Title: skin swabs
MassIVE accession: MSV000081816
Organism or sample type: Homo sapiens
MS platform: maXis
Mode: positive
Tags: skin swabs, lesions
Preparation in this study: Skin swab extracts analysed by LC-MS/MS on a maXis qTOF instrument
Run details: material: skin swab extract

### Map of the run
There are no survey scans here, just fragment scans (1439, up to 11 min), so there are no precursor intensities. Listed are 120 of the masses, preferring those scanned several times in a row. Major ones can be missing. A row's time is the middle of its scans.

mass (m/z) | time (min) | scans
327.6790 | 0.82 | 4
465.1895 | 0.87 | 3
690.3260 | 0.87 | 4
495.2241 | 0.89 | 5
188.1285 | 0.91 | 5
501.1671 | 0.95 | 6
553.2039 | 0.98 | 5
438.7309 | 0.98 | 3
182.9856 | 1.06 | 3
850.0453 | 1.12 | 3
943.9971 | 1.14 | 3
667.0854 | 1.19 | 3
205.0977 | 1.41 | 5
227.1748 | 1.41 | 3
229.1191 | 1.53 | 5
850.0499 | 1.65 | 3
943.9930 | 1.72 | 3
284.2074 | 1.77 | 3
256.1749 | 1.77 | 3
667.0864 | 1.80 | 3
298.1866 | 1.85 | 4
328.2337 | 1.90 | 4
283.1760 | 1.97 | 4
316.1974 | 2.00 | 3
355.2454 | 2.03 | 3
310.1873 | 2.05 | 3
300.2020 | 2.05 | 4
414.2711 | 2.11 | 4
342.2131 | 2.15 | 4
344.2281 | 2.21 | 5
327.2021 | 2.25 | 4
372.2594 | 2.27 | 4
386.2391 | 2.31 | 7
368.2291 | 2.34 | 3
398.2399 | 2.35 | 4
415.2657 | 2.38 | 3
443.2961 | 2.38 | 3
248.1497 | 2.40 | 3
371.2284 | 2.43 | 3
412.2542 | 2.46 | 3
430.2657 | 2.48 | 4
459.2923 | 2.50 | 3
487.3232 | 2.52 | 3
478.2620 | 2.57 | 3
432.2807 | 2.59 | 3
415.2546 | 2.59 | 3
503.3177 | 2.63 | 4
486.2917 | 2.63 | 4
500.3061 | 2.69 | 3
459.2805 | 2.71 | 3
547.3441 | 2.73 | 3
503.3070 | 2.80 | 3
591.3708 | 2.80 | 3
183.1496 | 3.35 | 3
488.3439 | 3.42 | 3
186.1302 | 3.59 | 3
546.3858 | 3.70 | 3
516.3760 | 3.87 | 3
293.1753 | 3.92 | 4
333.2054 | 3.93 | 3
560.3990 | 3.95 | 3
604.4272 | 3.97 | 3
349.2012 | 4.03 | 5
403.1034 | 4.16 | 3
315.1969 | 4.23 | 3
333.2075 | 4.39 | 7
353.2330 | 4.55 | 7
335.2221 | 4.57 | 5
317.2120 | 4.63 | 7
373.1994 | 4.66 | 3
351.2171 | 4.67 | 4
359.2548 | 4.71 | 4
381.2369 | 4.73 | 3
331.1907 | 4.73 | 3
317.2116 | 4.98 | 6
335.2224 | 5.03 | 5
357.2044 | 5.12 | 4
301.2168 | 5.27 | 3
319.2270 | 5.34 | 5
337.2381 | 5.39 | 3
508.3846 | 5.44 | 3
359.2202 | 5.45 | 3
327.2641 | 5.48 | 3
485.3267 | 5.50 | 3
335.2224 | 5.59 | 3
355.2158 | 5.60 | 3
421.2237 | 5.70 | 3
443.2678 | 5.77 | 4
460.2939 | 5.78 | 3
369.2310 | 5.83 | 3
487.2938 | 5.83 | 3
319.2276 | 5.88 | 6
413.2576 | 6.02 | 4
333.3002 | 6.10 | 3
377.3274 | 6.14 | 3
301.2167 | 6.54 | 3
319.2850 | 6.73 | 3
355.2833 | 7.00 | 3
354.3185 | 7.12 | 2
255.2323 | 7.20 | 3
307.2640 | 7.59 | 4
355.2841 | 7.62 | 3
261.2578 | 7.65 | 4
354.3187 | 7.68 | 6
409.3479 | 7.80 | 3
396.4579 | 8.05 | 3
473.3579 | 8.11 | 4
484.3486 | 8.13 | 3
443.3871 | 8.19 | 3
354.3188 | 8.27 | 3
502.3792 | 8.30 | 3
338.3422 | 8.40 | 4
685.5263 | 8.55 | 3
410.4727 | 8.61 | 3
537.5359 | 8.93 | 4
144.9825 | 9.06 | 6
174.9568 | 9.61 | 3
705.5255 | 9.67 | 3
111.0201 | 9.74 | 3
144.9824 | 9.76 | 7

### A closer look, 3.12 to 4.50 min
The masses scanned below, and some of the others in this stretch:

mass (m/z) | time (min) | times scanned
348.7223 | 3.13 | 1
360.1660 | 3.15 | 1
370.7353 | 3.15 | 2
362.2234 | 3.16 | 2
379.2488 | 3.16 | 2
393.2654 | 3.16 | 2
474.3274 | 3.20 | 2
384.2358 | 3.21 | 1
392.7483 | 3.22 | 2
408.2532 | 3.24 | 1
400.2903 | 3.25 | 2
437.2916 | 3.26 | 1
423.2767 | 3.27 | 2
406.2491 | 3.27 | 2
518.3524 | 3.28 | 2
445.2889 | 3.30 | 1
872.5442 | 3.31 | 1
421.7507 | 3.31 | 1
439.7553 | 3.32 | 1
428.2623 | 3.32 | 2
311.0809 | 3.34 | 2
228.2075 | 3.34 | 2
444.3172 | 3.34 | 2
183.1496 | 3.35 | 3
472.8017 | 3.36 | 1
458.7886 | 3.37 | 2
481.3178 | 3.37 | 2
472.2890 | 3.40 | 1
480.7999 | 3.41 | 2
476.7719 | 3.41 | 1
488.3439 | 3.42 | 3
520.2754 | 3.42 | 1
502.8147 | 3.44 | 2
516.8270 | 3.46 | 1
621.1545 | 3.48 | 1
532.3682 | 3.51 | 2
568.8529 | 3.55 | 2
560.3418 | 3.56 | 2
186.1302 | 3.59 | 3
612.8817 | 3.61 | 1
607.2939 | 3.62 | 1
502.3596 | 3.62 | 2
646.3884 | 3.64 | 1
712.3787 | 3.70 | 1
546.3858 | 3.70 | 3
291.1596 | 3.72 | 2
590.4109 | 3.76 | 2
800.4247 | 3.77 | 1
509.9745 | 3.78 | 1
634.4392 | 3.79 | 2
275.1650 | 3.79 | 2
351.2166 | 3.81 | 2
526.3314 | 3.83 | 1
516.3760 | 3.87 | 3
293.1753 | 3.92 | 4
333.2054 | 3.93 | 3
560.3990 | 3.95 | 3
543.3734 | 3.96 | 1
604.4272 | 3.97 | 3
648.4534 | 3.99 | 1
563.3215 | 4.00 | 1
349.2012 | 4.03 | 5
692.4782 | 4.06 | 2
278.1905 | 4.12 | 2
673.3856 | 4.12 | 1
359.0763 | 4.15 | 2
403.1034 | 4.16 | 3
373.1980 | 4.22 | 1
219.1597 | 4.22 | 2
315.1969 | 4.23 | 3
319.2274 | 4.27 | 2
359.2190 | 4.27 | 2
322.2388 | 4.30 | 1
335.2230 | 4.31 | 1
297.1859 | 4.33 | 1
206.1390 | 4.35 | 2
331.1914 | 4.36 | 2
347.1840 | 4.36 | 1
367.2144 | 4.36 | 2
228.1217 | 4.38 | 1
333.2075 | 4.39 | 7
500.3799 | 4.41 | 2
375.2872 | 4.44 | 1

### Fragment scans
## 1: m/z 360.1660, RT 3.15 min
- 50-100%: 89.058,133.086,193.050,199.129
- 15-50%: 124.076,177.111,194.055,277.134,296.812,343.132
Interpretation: Small ions: 89.058 C4H9O2+.

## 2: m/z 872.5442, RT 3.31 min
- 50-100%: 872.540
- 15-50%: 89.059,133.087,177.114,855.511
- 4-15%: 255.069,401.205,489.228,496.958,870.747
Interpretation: Precursor loses NH3 to 855.511. Ion formula probably C38H82NO20+. (p = 0.58)

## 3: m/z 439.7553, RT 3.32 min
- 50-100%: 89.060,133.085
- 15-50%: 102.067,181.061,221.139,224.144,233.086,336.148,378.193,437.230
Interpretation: Small ions: 89.060 C4H9O2+.

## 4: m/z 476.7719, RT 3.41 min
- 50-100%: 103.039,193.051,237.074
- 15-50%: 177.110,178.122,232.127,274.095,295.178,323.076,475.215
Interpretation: Unassigned.

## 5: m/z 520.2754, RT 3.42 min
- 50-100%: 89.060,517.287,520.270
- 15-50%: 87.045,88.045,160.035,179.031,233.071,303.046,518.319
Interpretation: Small ions: 89.060 C4H9O2+, 87.045 C4H7O2+.

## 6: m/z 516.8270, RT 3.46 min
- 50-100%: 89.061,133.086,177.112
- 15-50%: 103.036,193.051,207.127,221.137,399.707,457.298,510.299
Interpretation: Small ions: 89.061 C4H9O2+.

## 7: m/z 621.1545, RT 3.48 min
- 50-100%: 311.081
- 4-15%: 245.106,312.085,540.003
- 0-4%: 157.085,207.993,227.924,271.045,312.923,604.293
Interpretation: Tentatively Sulfadimethoxine, COc1cc(NS(=O)(=O)c2ccc(N)cc2)nc(OC)n1 or a related isomer (C12H14N4O4S, [2M+H]+). Another ion of the same compound would help confirm this. (p = 0.61)

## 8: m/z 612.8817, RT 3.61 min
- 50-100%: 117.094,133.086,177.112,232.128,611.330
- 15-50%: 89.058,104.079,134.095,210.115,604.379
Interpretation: Small ions: 89.058 C4H9O2+.

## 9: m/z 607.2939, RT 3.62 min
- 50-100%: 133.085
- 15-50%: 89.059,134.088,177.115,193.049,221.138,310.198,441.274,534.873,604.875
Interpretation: C28H47O14+; most likely C28H46O14 as [M+H]+. No structure assigned. (p = 0.85) Likely class: Benzene and substituted derivatives. A better scan would help confirm this.

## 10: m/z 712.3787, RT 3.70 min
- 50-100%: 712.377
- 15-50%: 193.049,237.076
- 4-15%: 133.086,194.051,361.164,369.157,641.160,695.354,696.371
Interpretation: Precursor loses NH3 to 695.354. Ion formula probably C32H58NO16+. A better scan would help confirm this. (p = 0.75)

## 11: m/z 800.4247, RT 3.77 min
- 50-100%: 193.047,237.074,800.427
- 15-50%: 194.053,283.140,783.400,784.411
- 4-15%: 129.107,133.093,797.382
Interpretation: Precursor loses NH3 to 783.400.

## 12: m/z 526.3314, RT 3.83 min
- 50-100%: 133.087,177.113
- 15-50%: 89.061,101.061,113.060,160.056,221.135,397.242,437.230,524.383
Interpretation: Small ions: 101.061 C5H9O2+, 89.061 C4H9O2+.

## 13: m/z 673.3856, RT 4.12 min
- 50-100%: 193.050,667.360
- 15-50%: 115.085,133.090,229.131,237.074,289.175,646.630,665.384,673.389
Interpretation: Small ions: 115.085 C5H11N2O+.

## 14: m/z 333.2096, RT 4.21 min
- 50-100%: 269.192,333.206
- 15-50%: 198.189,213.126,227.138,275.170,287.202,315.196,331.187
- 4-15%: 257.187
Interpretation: Precursor loses CH2O2 to 287.202, CH2O2 + H2O to 269.192. Tentatively Marrubiin, CC1CC2OC(=O)C3(C)CCCC(C)(C23)C1(O)CCc1ccoc1 (C20H28O4, [M+H]+). A better scan would help confirm this. (p = 0.51).
Possible structures for C20H28O4 [M+H]+ (probability): 0.51 Marrubiin, CC1CC2OC(=O)C3(C)CCCC(C)(C23)C1(O)CCc1ccoc1 | 0.49 something else

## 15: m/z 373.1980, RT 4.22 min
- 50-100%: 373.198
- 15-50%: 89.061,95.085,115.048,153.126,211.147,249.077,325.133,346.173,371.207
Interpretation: Precursor loses C6H10O5 to 211.147. Ion formula probably C22H29O5+. A better scan would help confirm this.

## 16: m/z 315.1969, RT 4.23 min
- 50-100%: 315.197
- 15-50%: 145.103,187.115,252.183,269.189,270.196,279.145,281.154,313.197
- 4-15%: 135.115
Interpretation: Ion formula C20H27O3+; adduct and structure open. A better scan would help confirm this.

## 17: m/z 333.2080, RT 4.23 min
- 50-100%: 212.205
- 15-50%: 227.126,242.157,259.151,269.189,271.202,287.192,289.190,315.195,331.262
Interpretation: Precursor loses H2O to 315.195, CH2O2 + H2O to 269.189. Ion formula probably C20H29O4+. A better scan would help confirm this. Some main peaks are unassigned, so the spectrum may be mixed.

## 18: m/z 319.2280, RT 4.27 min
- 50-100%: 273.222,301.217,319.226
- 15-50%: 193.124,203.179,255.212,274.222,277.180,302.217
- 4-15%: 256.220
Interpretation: Precursor loses H2O to 301.217, C3H6 to 277.180, CH2O2 to 273.222, CH2O2 + H2O to 255.212. C20H31O3+; most likely C20H30O3 as [M+H]+. No structure assigned. (p = 0.72).
Possible structures for C20H30O3 [M+H]+ (probability): 0.24 Isosteviol, CC12CCC3C(CCC4C(C)(C(=O)O)CCCC34C)(CC1=O)C2 | 0.04 Steviol, C=C1CC23CCC4C(C)(C(=O)O)CCCC4(C)C2CCC1(O)C3 | 0.72 something else

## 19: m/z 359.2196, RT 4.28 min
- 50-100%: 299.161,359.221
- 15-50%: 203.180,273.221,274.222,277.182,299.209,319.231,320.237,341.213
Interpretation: Precursor loses C3H2O3 to 273.221. Ion formula probably C20H32NaO4+. A better scan would help confirm this.

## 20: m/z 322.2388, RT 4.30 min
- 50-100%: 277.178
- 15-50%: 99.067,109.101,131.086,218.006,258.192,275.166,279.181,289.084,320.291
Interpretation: Formula candidates: C19H32NO3+ 0.49.

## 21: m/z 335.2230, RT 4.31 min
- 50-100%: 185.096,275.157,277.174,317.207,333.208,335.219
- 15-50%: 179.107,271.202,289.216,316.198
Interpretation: Precursor loses CH2O2 to 289.216. Ion formula probably C20H31O4+. Some main peaks are unassigned, so the spectrum may be mixed.

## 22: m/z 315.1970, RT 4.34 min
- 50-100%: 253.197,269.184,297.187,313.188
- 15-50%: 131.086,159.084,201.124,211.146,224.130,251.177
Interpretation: Precursor loses H2O to 297.187. C20H27O3+; most likely C20H26O3 as [M+H]+. No structure assigned.

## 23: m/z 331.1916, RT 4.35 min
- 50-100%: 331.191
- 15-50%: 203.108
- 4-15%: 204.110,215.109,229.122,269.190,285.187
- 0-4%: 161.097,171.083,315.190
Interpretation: Precursor loses CH2O2 to 285.187. C20H27O4+; most likely C20H26O4 as [M+H]+. No structure assigned. (p = 0.83)

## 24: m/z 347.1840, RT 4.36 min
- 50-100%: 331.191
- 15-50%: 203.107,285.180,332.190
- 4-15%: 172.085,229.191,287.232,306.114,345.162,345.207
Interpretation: Ion formula probably C20H27O5+.

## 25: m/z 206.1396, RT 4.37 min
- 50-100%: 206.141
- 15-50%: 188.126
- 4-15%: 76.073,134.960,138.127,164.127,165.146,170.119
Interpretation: Precursor loses 2 H2O to 170.119. Tentatively Dexpanthenol, CC(C)(CO)C(O)C(=O)NCCCO (C9H19NO4, [M+H]+). (p = 0.62).
Possible structures for C9H19NO4 [M+H]+ (probability): 0.62 Dexpanthenol, CC(C)(CO)C(O)C(=O)NCCCO | 0.06 CC(O)CNC(=O)C(O)C(C)(C)CO (in silico) | 0.32 something else

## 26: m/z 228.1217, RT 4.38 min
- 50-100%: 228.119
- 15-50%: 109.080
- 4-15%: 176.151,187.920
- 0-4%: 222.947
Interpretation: Ion formula C9H19NNaO4+; adduct and structure open. Another ion of the same compound would help confirm this.

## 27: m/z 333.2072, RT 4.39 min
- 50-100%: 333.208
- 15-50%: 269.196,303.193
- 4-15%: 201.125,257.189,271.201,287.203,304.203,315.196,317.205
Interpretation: Precursor loses H2O to 315.196, CH2O2 to 287.203. C20H29O4+; most likely C20H28O4 as [M+H]+. No structure assigned. (p = 0.80)

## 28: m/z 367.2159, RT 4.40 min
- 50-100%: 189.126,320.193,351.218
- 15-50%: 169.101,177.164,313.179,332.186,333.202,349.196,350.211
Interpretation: Ion formula probably C20H31O6+. A better scan would help confirm this.

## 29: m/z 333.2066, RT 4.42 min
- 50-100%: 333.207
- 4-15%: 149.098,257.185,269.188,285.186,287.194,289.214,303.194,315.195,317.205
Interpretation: Precursor loses H2O to 315.195, CH2O to 303.194. Ion formula C20H29O4+; adduct and structure open.

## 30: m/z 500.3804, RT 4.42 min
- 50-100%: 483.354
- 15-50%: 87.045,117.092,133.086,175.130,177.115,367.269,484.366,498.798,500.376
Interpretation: Precursor loses NH3 to 483.354. Ion formula probably C24H54NO9+. Another ion of the same compound would help confirm this.

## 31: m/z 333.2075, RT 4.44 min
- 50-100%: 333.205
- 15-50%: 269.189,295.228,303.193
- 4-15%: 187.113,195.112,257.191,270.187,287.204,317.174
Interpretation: Precursor loses CH2O2 to 287.204, CH2O2 + H2O to 269.189. Ion formula probably C20H29O4+.

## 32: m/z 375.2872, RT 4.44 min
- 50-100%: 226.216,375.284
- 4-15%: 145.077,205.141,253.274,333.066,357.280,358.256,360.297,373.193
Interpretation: Formula candidates: C19H39N2O5+ 0.16.

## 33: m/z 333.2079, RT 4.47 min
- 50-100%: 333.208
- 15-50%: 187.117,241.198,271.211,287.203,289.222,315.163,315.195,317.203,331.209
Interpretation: Precursor loses H2O to 315.195, CH2O2 to 287.203. Ion formula probably C20H29O4+. Some main peaks are unassigned, so the spectrum may be mixed.

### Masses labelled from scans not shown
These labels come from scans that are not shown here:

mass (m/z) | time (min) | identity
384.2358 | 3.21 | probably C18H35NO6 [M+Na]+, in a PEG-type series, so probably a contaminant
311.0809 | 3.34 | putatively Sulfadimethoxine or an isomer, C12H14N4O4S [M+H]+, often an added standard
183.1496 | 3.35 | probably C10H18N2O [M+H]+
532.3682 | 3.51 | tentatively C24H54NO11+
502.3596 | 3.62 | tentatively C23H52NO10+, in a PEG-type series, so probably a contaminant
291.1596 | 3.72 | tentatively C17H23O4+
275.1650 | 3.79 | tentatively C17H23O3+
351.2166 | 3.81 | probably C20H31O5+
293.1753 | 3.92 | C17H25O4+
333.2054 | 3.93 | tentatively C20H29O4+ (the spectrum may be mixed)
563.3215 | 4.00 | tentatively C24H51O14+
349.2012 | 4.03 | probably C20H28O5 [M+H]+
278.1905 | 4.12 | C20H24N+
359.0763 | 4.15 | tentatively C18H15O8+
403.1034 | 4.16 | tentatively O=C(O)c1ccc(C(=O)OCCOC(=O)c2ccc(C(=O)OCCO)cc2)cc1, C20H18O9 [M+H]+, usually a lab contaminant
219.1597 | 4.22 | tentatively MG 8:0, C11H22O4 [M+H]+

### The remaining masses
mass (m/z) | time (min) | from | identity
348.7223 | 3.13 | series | likely an ethoxylated polymer, one of a series with steps of C2H4O
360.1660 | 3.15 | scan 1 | unlabelled
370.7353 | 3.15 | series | likely an ethoxylated polymer, one of a series with steps of C2H4O
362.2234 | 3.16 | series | likely an ethoxylated polymer, one of a series with steps of C2H4O
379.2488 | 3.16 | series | likely an ethoxylated polymer, one of a series with steps of C2H4O
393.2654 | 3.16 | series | likely an ethoxylated polymer, one of a series with steps of C2H4O
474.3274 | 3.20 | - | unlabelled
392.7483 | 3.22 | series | likely an ethoxylated polymer, one of a series with steps of C2H4O
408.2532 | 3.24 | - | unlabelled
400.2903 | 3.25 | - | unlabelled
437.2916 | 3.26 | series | likely an ethoxylated polymer, one of a series with steps of C2H4O
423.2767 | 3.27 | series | likely an ethoxylated polymer, one of a series with steps of C2H4O
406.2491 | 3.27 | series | likely an ethoxylated polymer, one of a series with steps of C2H4O
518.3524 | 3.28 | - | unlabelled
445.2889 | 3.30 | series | likely an ethoxylated polymer, one of a series with steps of C2H4O
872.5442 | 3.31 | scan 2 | tentatively C38H82NO20+, in a PEG-type series, so probably a contaminant
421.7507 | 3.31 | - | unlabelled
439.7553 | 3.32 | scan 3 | unlabelled
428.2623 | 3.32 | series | likely an ethoxylated polymer, one of a series with steps of C2H4O
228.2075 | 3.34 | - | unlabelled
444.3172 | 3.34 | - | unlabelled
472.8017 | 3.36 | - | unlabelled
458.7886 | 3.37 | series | likely an ethoxylated polymer, one of a series with steps of C2H4O
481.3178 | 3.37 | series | likely an ethoxylated polymer, one of a series with steps of C2H4O
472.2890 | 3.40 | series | likely an ethoxylated polymer, one of a series with steps of C2H4O
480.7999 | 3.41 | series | likely an ethoxylated polymer, one of a series with steps of C2H4O
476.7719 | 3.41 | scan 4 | unlabelled
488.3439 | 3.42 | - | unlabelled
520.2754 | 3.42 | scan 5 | unlabelled
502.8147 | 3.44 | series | likely an ethoxylated polymer, one of a series with steps of C2H4O
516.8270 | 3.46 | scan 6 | unlabelled
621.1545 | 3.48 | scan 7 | tentatively Sulfadimethoxine or an isomer, C12H14N4O4S [2M+H]+, often an added standard
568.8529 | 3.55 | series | likely an ethoxylated polymer, one of a series with steps of C2H4O
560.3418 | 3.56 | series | likely an ethoxylated polymer, one of a series with steps of C2H4O
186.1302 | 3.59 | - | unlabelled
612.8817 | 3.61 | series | likely an ethoxylated polymer, one of a series with steps of C2H4O
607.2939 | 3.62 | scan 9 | probably C28H46O14 [M+H]+
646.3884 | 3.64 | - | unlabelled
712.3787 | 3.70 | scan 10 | tentatively C32H58NO16+
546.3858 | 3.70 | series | likely an ethoxylated polymer, one of a series with steps of C2H4O
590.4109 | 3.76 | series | likely an ethoxylated polymer, one of a series with steps of C2H4O
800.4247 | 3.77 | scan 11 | unlabelled
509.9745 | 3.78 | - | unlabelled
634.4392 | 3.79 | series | likely an ethoxylated polymer, one of a series with steps of C2H4O
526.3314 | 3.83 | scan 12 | unlabelled
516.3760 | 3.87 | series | likely an ethoxylated polymer, one of a series with steps of C2H4O
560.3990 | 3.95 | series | likely an ethoxylated polymer, one of a series with steps of C2H4O
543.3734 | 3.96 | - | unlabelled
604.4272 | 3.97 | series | likely an ethoxylated polymer, one of a series with steps of C2H4O
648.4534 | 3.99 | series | likely an ethoxylated polymer, one of a series with steps of C2H4O
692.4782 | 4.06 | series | likely an ethoxylated polymer, one of a series with steps of C2H4O
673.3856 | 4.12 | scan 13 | unlabelled
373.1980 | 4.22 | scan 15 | tentatively C22H29O5+
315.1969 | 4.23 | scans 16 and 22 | probably C20H26O3 [M+H]+
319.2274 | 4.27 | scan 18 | probably C20H30O3 [M+H]+
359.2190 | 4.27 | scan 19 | tentatively C20H32NaO4+
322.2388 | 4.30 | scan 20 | unlabelled
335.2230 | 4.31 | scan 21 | tentatively C20H31O4+ (the spectrum may be mixed)
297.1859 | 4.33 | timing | probably [M+H-2H2O]+ of the molecule that gives 333.2075 (tentatively Marrubiin)
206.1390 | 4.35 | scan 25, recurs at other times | tentatively Dexpanthenol, C9H19NO4 [M+H]+ (perhaps background, or a peak's tail)
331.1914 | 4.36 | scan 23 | probably C20H26O4 [M+H]+
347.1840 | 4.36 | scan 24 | tentatively C20H27O5+
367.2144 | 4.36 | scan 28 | tentatively C20H31O6+
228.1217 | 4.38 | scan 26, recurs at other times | probably C9H19NNaO4+ (perhaps background, or a peak's tail)
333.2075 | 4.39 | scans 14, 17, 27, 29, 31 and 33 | tentatively Marrubiin, C20H28O4 [M+H]+
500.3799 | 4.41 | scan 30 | tentatively C24H54NO9+
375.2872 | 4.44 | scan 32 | unlabelled

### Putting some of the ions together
- At 4.39 min, 2 masses probably come from one molecule, tentatively Marrubiin (C20H28O4): 333.2075 [M+H]+ and 297.1859 [M+H-2H2O]+.